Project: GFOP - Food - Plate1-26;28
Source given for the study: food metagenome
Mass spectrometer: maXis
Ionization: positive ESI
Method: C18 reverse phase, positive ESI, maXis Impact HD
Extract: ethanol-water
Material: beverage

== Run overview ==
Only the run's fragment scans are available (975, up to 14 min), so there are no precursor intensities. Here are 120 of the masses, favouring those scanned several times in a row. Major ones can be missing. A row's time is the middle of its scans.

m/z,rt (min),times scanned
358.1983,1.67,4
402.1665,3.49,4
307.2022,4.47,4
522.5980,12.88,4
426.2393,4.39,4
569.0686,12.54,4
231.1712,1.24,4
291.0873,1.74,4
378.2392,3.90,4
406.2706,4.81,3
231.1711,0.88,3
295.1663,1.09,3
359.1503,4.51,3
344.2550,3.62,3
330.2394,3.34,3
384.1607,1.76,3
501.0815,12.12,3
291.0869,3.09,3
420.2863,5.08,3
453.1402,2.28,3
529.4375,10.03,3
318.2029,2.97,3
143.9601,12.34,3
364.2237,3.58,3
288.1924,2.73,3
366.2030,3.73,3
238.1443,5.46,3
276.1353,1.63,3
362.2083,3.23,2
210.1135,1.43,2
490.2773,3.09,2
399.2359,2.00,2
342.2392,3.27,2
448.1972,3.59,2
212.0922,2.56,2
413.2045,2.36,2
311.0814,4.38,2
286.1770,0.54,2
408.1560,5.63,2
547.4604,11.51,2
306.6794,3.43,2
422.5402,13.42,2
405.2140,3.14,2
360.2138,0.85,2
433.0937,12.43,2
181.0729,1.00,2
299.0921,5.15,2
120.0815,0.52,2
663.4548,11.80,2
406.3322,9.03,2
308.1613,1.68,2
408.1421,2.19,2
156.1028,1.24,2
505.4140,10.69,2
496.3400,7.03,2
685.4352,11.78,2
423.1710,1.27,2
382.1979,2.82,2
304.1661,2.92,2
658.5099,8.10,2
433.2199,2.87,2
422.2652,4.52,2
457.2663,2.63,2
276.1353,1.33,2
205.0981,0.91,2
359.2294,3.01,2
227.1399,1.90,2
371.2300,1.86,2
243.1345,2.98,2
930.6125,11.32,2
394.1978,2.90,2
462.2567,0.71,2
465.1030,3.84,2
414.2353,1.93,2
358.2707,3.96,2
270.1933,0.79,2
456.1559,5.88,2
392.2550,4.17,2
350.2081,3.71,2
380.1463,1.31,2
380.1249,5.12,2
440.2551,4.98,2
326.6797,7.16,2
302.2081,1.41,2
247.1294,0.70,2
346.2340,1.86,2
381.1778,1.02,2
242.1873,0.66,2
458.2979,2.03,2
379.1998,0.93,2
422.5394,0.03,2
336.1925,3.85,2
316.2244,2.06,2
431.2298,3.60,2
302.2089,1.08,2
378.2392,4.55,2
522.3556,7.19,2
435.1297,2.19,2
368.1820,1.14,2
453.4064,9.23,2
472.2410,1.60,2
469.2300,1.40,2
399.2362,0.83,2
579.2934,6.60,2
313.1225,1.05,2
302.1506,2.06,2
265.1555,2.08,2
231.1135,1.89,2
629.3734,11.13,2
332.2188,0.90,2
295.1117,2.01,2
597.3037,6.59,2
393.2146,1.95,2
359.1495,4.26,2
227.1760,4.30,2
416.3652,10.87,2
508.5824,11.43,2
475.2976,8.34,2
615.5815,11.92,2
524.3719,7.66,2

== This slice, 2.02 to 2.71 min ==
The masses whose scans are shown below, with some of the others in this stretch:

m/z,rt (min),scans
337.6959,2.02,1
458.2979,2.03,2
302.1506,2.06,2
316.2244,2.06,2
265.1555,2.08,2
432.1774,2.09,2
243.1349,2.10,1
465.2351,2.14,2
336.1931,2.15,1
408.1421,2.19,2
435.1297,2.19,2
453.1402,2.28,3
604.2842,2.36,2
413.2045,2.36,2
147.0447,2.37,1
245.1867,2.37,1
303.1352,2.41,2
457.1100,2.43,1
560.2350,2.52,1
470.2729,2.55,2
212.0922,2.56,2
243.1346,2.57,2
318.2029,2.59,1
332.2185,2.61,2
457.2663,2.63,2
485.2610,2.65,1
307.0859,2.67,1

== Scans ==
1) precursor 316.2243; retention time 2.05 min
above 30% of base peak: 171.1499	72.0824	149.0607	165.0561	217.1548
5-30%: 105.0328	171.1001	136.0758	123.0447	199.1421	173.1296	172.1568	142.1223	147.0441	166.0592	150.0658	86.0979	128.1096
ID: [M+H]+ of C15H29N3O4; a weak lead is CC(C)C(N)C(=O)NC(C(=O)NC(C(=O)O)C(C)C)C(C)C or something close to it. A better scan would help confirm this. (p = 0.65).
Peak formulas, by exact mass:
- 217.1548 C10H21N2O3+ loss of C5H9NO
- 173.1296 C8H17N2O2+
- 171.1499 C9H19N2O+
- 165.0561 C9H9O3+
- 149.0607 C9H9O2+
- 147.0441 C9H7O2+
- 142.1223 C8H16NO+
- 136.0758 C8H10NO+
- 123.0447 C7H7O2+
- 105.0328 C5H3N3+•

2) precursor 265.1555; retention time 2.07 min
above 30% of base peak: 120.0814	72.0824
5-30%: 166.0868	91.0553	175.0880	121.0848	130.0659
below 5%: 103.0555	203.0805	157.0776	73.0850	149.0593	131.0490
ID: C14H21N2O3+; most likely C14H20N2O3 as [M+H]+. No structure assigned. (p = 0.98).
Possible structures for C14H20N2O3 [M+H]+ (probability):
- Valylphenylalanine, CC(C)C(N)C(=O)NC(Cc1ccccc1)C(=O)O, p=10%
- other, p=90%
Peak formulas, by exact mass:
- 175.0880 C10H11N2O+ loss of C4H10O2
- 166.0868 C9H12NO2+ loss of C5H9NO
- 130.0659 C9H8N+
- 103.0555 C8H7+
- 91.0553 C7H7+

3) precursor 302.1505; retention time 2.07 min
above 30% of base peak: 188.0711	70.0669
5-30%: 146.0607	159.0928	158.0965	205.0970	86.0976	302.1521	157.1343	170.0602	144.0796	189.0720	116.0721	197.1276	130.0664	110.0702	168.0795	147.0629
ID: [M+H]+ of C16H19N3O3; a weak lead is prolyltryptophan, O=C(O)C(Cc1c[nH]c2ccccc12)NC(=O)C1CCCN1 or something close to it. (p = 0.62).
Peak formulas, by exact mass:
- 302.1521 C16H20N3O3+ (precursor)
- 205.0970 C11H13N2O2+ loss of C5H7NO
- 188.0711 C11H10NO2+
- 170.0602 C11H8NO+
- 159.0928 C10H11N2+
- 158.0965 C11H12N+
- 146.0607 C9H8NO+
- 130.0664 C9H8N+
- 116.0721 C5H10NO2+
- 86.0976 C5H12N+

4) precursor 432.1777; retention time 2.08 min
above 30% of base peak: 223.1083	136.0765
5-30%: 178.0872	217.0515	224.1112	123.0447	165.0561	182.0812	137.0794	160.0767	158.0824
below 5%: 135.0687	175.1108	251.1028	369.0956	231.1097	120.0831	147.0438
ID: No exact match. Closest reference: Tyr-Tyr-Tyr, NC(Cc1ccc(O)cc1)C(O)=NC(Cc1ccc(O)cc1)C(O)=NC(Cc1ccc(O)cc1)C(=O)O ([M+H]+ 508.2078), shifted by -76.0313 (-C6H4). (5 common, 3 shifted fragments) Formula C21H25N3O7, [M+H]+. The link is tentative.
Peak formulas, by exact mass:
- 251.1028 C12H15N2O4+
- 223.1083 C11H15N2O3+
- 182.0812 C9H12NO3+
- 178.0872 C10H12NO2+
- 165.0561 C9H9O3+
- 136.0765 C8H10NO+

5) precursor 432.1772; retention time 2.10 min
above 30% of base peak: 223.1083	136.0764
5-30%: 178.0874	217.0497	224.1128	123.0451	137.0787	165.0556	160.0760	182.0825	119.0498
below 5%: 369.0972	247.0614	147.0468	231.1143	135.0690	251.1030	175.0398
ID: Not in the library, but it fragments like Tyr-Tyr-Tyr (NC(Cc1ccc(O)cc1)C(O)=NC(Cc1ccc(O)cc1)C(O)=NC(Cc1ccc(O)cc1)C(=O)O) offset by -76.0313 = -C6H4. 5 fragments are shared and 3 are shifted. So [M+H]+ of C21H25N3O7. The scaffold is a hypothesis.
Peak formulas, by exact mass:
- 251.1030 C12H15N2O4+
- 223.1083 C11H15N2O3+
- 182.0825 C9H12NO3+
- 178.0874 C10H12NO2+
- 165.0556 C9H9O3+
- 136.0764 C8H10NO+
- 119.0498 C8H7O+

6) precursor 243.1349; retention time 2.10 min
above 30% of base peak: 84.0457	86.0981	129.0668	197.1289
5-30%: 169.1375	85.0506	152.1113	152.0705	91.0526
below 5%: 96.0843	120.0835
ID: C11H19N2O4+; most likely C11H18N2O4 as [M+H]+. No structure assigned. (p = 0.81).
Possible structures for C11H18N2O4 [M+H]+ (probability):
- 3-(5-butan-2-yl-3,6-dioxopiperazin-2-yl)propanoic acid, CCC(C)C1NC(=O)C(CCC(=O)O)NC1=O, p=7%
- PyroglutamylIsoleucine, CCC(C)C(NC(=O)C1CCC(=O)N1)C(=O)O, p=6%
- Pyroglutamylleucine, CC(C)CC(NC(=O)C1CCC(=O)N1)C(=O)O, p=5%
- other, p=82%
Peak formulas, by exact mass:
- 197.1289 C10H17N2O2+ loss of CH2O2
- 152.0705 C8H10NO2+ loss of C3H9NO2
- 129.0668 C5H9N2O2+
- 84.0457 C4H6NO+

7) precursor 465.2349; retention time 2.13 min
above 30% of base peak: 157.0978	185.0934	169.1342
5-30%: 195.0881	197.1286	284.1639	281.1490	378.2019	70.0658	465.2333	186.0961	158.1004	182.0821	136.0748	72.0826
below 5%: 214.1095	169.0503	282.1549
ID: C22H33N4O7+; most likely C22H32N4O7 as [M+H]+. No structure assigned. (p = 0.98).
Possible structures for C22H32N4O7 [M+H]+ (probability):
- CC(C)C(NC(=O)C1CCCN1C(=O)C(N)CO)C(=O)NC(Cc1ccc(O)cc1)C(=O)O (in silico), p=21%
- other, p=79%
Peak formulas, by exact mass:
- 465.2333 C22H33N4O7+ (precursor)
- 378.2019 C19H28N3O5+ loss of C3H5NO2
- 214.1095 C10H16NO4+
- 197.1286 C10H17N2O2+
- 185.0934 C8H13N2O3+
- 182.0821 C9H12NO3+
- 169.1342 C9H17N2O+
- 157.0978 C7H13N2O2+
- 70.0658 C4H8N+

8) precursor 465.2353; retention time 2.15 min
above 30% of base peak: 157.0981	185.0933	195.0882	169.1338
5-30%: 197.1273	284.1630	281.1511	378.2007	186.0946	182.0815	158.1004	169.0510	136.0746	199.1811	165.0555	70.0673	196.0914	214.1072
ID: C22H33N4O7+; most likely C22H32N4O7 as [M+H]+. No structure assigned. (p = 0.98).
Possible structures for C22H32N4O7 [M+H]+ (probability):
- CC(C)C(NC(=O)C1CCCN1C(=O)C(N)CO)C(=O)NC(Cc1ccc(O)cc1)C(=O)O (in silico), p=21%
- other, p=79%
Peak formulas, by exact mass:
- 281.1511 C14H21N2O4+
- 199.1811 C11H23N2O+
- 185.0933 C8H13N2O3+
- 182.0815 C9H12NO3+
- 169.1338 C9H17N2O+
- 165.0555 C9H9O3+
- 157.0981 C7H13N2O2+

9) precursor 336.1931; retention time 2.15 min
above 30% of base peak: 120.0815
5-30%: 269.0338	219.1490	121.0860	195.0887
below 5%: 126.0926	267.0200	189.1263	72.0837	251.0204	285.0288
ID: [M+H]+ of C17H25N3O4; a weak lead is Phe-Ala-Val, CC(NC(=O)C(N)Cc1ccccc1)C(=O)NC(C(=O)O)C(C)C or something close to it. (p = 0.51).
Possible structures for C17H25N3O4 [M+H]+ (probability):
- Phe-Ala-Val, CC(NC(=O)C(N)Cc1ccccc1)C(=O)NC(C(=O)O)C(C)C, p=34%
- Phe-Val-Ala, CC(NC(=O)C(NC(=O)C(N)Cc1ccccc1)C(C)C)C(=O)O, p=18%
- Ala-Phe-Val, CC(N)C(=O)NC(Cc1ccccc1)C(=O)NC(C(=O)O)C(C)C, p=5%
- Val-Phe-Ala, CC(NC(=O)C(Cc1ccccc1)NC(=O)C(N)C(C)C)C(=O)O, p=5%
- other, p=38%
Peak formulas, by exact mass:
- 219.1490 C13H19N2O+
- 126.0926 C7H12NO+

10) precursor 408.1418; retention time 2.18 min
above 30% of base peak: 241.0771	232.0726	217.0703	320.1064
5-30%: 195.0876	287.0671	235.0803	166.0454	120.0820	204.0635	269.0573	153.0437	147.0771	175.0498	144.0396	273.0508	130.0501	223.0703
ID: Low-mass fragments fit 147.0771 C5H11N2O3+, 130.0501 C5H8NO3+.

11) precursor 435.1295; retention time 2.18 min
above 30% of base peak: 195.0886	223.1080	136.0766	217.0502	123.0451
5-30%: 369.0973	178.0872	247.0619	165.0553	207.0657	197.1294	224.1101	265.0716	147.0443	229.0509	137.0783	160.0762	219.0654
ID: C21H23O10+; most likely C21H22O10 as [M+H]+. No structure assigned. Some main peaks are unassigned, so the spectrum may be mixed.

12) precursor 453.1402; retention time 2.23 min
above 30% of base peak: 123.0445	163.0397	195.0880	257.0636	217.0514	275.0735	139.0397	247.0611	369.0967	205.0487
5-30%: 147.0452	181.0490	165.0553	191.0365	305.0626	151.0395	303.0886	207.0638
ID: C21H25O11+; most likely C21H24O11 as [M+H]+. No structure assigned. (p = 0.98).
Possible structures for C21H24O11 [M+H]+ (probability):
- Catechin 6-C-glucoside, OCC1OC(c2c(O)cc3c(c2O)CC(O)C(c2ccc(O)c(O)c2)O3)C(O)C(O)C1O, p=13%
- other, p=87%
Peak formulas, by exact mass:
- 369.0967 C20H17O7+
- 303.0886 C16H15O6+
- 247.0611 C13H11O5+
- 217.0514 C12H9O4+
- 195.0880 C7H15O6+
- 165.0553 C9H9O3+
- 163.0397 C9H7O3+
- 151.0395 C8H7O3+
- 147.0452 C9H7O2+
- 139.0397 C7H7O3+
- 123.0445 C7H7O2+

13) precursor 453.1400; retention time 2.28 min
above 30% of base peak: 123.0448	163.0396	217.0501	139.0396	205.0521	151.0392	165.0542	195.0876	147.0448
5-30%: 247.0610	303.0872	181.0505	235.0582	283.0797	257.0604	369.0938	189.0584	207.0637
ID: C21H25O11+; most likely C21H24O11 as [M+H]+. No structure assigned. (p = 0.97).
Possible structures for C21H24O11 [M+H]+ (probability):
- Catechin 6-C-glucoside, OCC1OC(c2c(O)cc3c(c2O)CC(O)C(c2ccc(O)c(O)c2)O3)C(O)C(O)C1O, p=13%
- other, p=87%
Peak formulas, by exact mass:
- 303.0872 C16H15O6+
- 247.0610 C13H11O5+
- 217.0501 C12H9O4+
- 195.0876 C7H15O6+
- 181.0505 C9H9O4+
- 163.0396 C9H7O3+
- 151.0392 C8H7O3+
- 147.0448 C9H7O2+
- 139.0396 C7H7O3+
- 123.0448 C7H7O2+

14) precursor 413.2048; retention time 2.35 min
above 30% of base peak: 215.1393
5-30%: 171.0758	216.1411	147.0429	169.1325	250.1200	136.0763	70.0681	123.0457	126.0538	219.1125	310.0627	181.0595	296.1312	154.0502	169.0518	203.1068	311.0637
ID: Ion formula probably C18H29N4O7+. (p = 0.85).
Peak formulas, by exact mass:
- 250.1200 C12H16N3O3+
- 219.1125 C12H15N2O2+
- 215.1393 C10H19N2O3+
- 203.1068 C13H15O2+
- 169.0518 C9H5N4+
- 154.0502 C7H8NO3+
- 147.0429 C7H5N3O+•
- 136.0763 C8H10NO+
- 123.0457 C7H7O2+

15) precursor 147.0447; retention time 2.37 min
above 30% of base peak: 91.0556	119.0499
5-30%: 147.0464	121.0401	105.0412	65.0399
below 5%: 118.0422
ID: Composition C9H7O2+; not identified further. (p = 1.00).
Peak formulas, by exact mass:
- 147.0464 C9H7O2+ (precursor)
- 119.0499 C8H7O+ loss of CO
- 91.0556 C7H7+ loss of C2O2
- 65.0399 C5H5+ loss of C4H2O2

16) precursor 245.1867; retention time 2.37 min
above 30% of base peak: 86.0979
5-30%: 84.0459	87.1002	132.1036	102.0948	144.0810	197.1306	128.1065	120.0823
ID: Ion formula probably C12H25N2O3+. The call may need more than this one scan.

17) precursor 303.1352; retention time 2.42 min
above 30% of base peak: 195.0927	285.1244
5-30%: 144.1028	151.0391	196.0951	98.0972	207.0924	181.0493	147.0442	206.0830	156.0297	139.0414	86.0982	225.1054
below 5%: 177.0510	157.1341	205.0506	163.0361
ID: Tentatively Aspergillspin B, OCC(O)C(O)CC(O)c1nccc2c1[nH]c1ccccc12 (C16H18N2O4, [M+H]+). (p = 0.58).
Possible structures for C16H18N2O4 [M+H]+ (probability):
- Aspergillspin B, OCC(O)C(O)CC(O)c1nccc2c1[nH]c1ccccc12, p=58%
- other, p=42%
Peak formulas, by exact mass:
- 285.1244 C16H17N2O3+ loss of H2O
- 207.0924 C14H11N2+
- 206.0830 C11H12NO3+ loss of C5H7NO
- 205.0506 C11H9O4+ loss of C5H10N2
- 195.0927 C13H11N2+
- 181.0493 C9H9O4+
- 156.0297 C6H6NO4+
- 151.0391 C8H7O3+
- 147.0442 C9H7O2+
- 144.1028 C7H14NO2+
- 98.0972 C6H12N+

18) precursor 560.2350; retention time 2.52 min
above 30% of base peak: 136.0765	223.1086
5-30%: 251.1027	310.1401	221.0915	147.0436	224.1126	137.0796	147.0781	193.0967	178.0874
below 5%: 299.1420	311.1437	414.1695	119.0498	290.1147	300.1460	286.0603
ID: Ion formula probably C26H34N5O9+. (p = 0.61).
Peak formulas, by exact mass:
- 310.1401 C14H20N3O5+
- 299.1420 C17H19N2O3+
- 223.1086 C11H15N2O3+
- 178.0874 C10H12NO2+
- 147.0436 C7H5N3O+•
- 136.0765 C8H10NO+

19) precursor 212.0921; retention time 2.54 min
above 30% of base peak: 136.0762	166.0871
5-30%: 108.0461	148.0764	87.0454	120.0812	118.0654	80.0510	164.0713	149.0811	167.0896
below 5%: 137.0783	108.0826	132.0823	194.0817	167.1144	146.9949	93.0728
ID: C10H14NO4+; most likely C10H13NO4 as [M+H]+. No structure assigned. (p = 0.96).
Possible structures for C10H13NO4 [M+H]+ (probability):
- 4-[2-formyl-5-(hydroxymethyl)pyrrol-1-yl]butanoic acid, O=Cc1ccc(CO)n1CCCC(=O)O, p=33%
- 2-[2-formyl-5-(hydroxymethyl)pyrrol-1-yl]butanoic acid, CCC(C(=O)O)n1c(C=O)ccc1CO, p=4%
- other, p=63%
Peak formulas, by exact mass:
- 166.0871 C9H12NO2+ loss of CH2O2
- 164.0713 C9H10NO2+ loss of CH4O2
- 148.0764 C9H10NO+ loss of CH2O2 + H2O
- 136.0762 C8H10NO+ loss of C2H4O3
- 132.0823 C9H10N+ loss of CH4O4
- 118.0654 C8H8N+ loss of C2H6O4
- 87.0454 C4H7O2+

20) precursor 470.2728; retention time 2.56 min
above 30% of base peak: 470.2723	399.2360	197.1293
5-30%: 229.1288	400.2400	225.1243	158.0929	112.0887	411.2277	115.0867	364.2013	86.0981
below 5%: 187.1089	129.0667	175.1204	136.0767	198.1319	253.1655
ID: Ion formula probably C20H36N7O6+. (p = 0.51).
Peak formulas, by exact mass:
- 470.2723 C20H36N7O6+ (precursor)
- 411.2277 C19H31N4O6+ loss of CH5N3
- 399.2360 C17H31N6O5+ loss of C3H5NO
- 253.1655 C11H25O6+
- 229.1288 C7H15N7O2+•
- 225.1243 C11H17N2O3+
- 197.1293 C10H17N2O2+
- 187.1089 C8H15N2O3+
- 175.1204 C6H15N4O2+
- 158.0929 C6H12N3O2+
- 136.0767 C8H10NO+
- 129.0667 C5H9N2O2+
- 115.0867 C5H11N2O+

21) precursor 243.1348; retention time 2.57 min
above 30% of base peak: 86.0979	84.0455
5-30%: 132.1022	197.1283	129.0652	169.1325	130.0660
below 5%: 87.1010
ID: Composition C11H19N2O4+; not identified further.

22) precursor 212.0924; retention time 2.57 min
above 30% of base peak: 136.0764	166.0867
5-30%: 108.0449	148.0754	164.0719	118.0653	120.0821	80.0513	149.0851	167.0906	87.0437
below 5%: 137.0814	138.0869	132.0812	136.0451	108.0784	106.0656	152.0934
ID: C10H14NO4+; most likely C10H13NO4 as [M+H]+. No structure assigned. (p = 0.96).
Possible structures for C10H13NO4 [M+H]+ (probability):
- 4-[2-formyl-5-(hydroxymethyl)pyrrol-1-yl]butanoic acid, O=Cc1ccc(CO)n1CCCC(=O)O, p=33%
- 2-[2-formyl-5-(hydroxymethyl)pyrrol-1-yl]butanoic acid, CCC(C(=O)O)n1c(C=O)ccc1CO, p=4%
- other, p=63%
Peak formulas, by exact mass:
- 166.0867 C9H12NO2+ loss of CH2O2
- 164.0719 C9H10NO2+ loss of CH4O2
- 136.0764 C8H10NO+ loss of C2H4O3
- 118.0653 C8H8N+ loss of C2H6O4
- 108.0449 C6H6NO+
- 87.0437 C4H7O2+

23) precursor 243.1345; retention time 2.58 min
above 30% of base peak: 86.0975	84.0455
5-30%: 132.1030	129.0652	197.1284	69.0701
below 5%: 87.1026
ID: Composition C11H19N2O4+; not identified further. (p = 1.00).
Peak formulas, by exact mass:
- 197.1284 C10H17N2O2+ loss of CH2O2
- 132.1030 C6H14NO2+
- 86.0975 C5H12N+
- 84.0455 C4H6NO+
- 69.0701 C5H9+

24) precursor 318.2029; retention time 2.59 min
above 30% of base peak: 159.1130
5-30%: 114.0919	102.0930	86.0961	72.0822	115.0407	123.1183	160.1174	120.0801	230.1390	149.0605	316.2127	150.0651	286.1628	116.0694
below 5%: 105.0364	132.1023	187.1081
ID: C14H28N3O5+; most likely C14H27N3O5 as [M+H]+. No structure assigned. (p = 0.95).
Possible structures for C14H27N3O5 [M+H]+ (probability):
- Ser-Val-Leu, CC(C)CC(NC(=O)C(NC(=O)C(N)CO)C(C)C)C(=O)O, p=13%
- Ser-Val-Ile, CCC(C)C(NC(=O)C(NC(=O)C(N)CO)C(C)C)C(=O)O, p=7%
- other, p=80%
Peak formulas, by exact mass:
- 230.1390 C11H20NO4+ loss of C3H8N2O
- 159.1130 C7H15N2O2+
- 149.0605 C9H9O2+
- 123.1183 C9H15+
- 114.0919 C6H12NO+
- 86.0961 C5H12N+

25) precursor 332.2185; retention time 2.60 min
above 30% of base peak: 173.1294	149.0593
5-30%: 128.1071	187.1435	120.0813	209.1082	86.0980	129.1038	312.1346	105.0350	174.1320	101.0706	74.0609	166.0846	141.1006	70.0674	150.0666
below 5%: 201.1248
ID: C15H30N3O5+; most likely C15H29N3O5 as [M+H]+. No structure assigned. (p = 0.94).
Possible structures for C15H29N3O5 [M+H]+ (probability):
- Thr-Val-Ile, CCC(C)C(NC(=O)C(NC(=O)C(N)C(C)O)C(C)C)C(=O)O, p=9%
- Thr-Val-Leu, CC(C)CC(NC(=O)C(NC(=O)C(N)C(C)O)C(C)C)C(=O)O, p=4%
- other, p=87%
Peak formulas, by exact mass:
- 201.1248 C9H17N2O3+
- 173.1294 C8H17N2O2+
- 150.0666 C7H8N3O+
- 149.0593 C7H7N3O+•
- 129.1038 C6H13N2O+
- 128.1071 C7H14NO+
- 105.0350 C7H5O+
- 101.0706 C4H9N2O+
- 74.0609 C3H8NO+

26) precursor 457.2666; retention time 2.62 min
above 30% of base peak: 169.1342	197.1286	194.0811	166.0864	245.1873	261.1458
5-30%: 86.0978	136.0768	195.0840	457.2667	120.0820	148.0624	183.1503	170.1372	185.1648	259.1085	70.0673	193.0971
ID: C21H37N4O7+; most likely C21H36N4O7 as [M+H]+. No structure assigned. (p = 0.77).
Peak formulas, by exact mass:
- 457.2667 C21H37N4O7+ (precursor)
- 261.1458 C11H21N2O5+
- 245.1873 C12H25N2O3+
- 197.1286 C10H17N2O2+
- 193.0971 C10H13N2O2+
- 185.1648 C10H21N2O+
- 183.1503 C10H19N2O+
- 169.1342 C9H17N2O+
- 166.0864 C9H12NO2+
- 136.0768 C8H10NO+
- 86.0978 C5H12N+

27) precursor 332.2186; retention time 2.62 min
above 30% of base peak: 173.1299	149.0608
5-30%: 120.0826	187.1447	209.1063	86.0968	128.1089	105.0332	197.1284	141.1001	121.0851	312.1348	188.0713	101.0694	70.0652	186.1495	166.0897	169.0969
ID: C15H30N3O5+; most likely C15H29N3O5 as [M+H]+. No structure assigned. (p = 0.94).
Possible structures for C15H29N3O5 [M+H]+ (probability):
- Thr-Val-Ile, CCC(C)C(NC(=O)C(NC(=O)C(N)C(C)O)C(C)C)C(=O)O, p=9%
- Thr-Val-Leu, CC(C)CC(NC(=O)C(NC(=O)C(N)C(C)O)C(C)C)C(=O)O, p=4%
- other, p=87%
Peak formulas, by exact mass:
- 197.1284 C10H17N2O2+
- 187.1447 C9H19N2O2+
- 186.1495 C10H20NO2+
- 173.1299 C8H17N2O2+
- 169.0969 C8H13N2O2+
- 149.0608 C9H9O2+
- 105.0332 C7H5O+
- 86.0968 C5H12N+
- 70.0652 C4H8N+

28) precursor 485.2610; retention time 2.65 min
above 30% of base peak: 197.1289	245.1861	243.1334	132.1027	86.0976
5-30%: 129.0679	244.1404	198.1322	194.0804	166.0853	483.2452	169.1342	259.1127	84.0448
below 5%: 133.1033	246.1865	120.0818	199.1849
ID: Ion formula probably C22H37N4O8+. A better scan would help confirm this. (p = 0.84).
Peak formulas, by exact mass:
- 259.1127 C19H15O+
- 245.1861 C12H25N2O3+
- 197.1289 C10H17N2O2+
- 169.1342 C9H17N2O+
- 132.1027 C6H14NO2+
- 86.0976 C5H12N+
- 84.0448 C4H6NO+

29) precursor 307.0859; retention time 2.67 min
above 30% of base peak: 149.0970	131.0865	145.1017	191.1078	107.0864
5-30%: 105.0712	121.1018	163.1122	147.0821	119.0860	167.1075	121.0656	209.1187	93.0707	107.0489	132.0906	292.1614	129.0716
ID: Ion formula probably C12H19O7S+. (p = 0.55).
Possible structures for C12H18O7S [M+H]+ (probability):
- Sulfo jasmonate, O=C(O)CC1CCC(=O)C1CC=CCCOS(=O)(=O)O, p=23%
- CC(C=CCC1C(=O)CCC1CC(=O)O)OS(=O)(=O)O, p=6%
- other, p=71%
Peak formulas, by exact mass:
- 209.1187 C12H17O3+ loss of H2O4S
- 167.1075 C10H15O2+
- 163.1122 C11H15O+
- 149.0970 C10H13O+
- 147.0821 C10H11O+
- 145.1017 C11H13+
- 131.0865 C10H11+
- 121.1018 C9H13+
- 121.0656 C8H9O+
- 119.0860 C9H11+
- 107.0864 C8H11+
- 107.0489 C7H7O+
- 105.0712 C8H9+
- 93.0707 C7H9+

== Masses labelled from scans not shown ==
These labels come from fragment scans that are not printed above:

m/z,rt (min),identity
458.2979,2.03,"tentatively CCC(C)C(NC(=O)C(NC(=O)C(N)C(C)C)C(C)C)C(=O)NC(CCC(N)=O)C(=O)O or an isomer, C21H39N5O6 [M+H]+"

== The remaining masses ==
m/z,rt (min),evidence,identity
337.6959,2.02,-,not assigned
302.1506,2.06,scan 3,"tentatively prolyltryptophan or an isomer, C16H19N3O3 [M+H]+"
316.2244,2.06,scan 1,"tentatively CC(C)C(N)C(=O)NC(C(=O)NC(C(=O)O)C(C)C)C(C)C or an isomer, C15H29N3O4 [M+H]+"
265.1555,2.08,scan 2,probably C14H20N2O3 [M+H]+
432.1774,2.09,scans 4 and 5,probably C21H25N3O7 [M+H]+
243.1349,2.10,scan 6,probably C11H18N2O4 [M+H]+
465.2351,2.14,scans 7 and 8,probably C22H32N4O7 [M+H]+
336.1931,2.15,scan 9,"tentatively Phe-Ala-Val or an isomer, C17H25N3O4 [M+H]+"
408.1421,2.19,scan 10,not assigned
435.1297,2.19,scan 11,probably C21H22O10 [M+H]+ (the spectrum may be mixed)
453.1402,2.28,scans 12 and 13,probably C21H24O11 [M+H]+
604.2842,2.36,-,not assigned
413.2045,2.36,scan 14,tentatively C18H29N4O7+
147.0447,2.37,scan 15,C9H7O2+
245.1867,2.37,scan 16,tentatively C12H25N2O3+
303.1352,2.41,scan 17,"tentatively Aspergillspin B, C16H18N2O4 [M+H]+"
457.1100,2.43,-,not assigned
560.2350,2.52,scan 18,tentatively C26H34N5O9+
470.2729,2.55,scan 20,tentatively C20H36N7O6+
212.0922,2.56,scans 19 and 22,probably C10H13NO4 [M+H]+
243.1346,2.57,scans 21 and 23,probably C11H19N2O4+
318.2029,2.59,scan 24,probably C14H27N3O5 [M+H]+
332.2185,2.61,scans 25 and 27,probably C15H29N3O5 [M+H]+
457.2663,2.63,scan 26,probably C21H36N4O7 [M+H]+
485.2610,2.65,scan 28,tentatively C22H37N4O8+
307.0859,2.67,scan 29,tentatively C12H19O7S+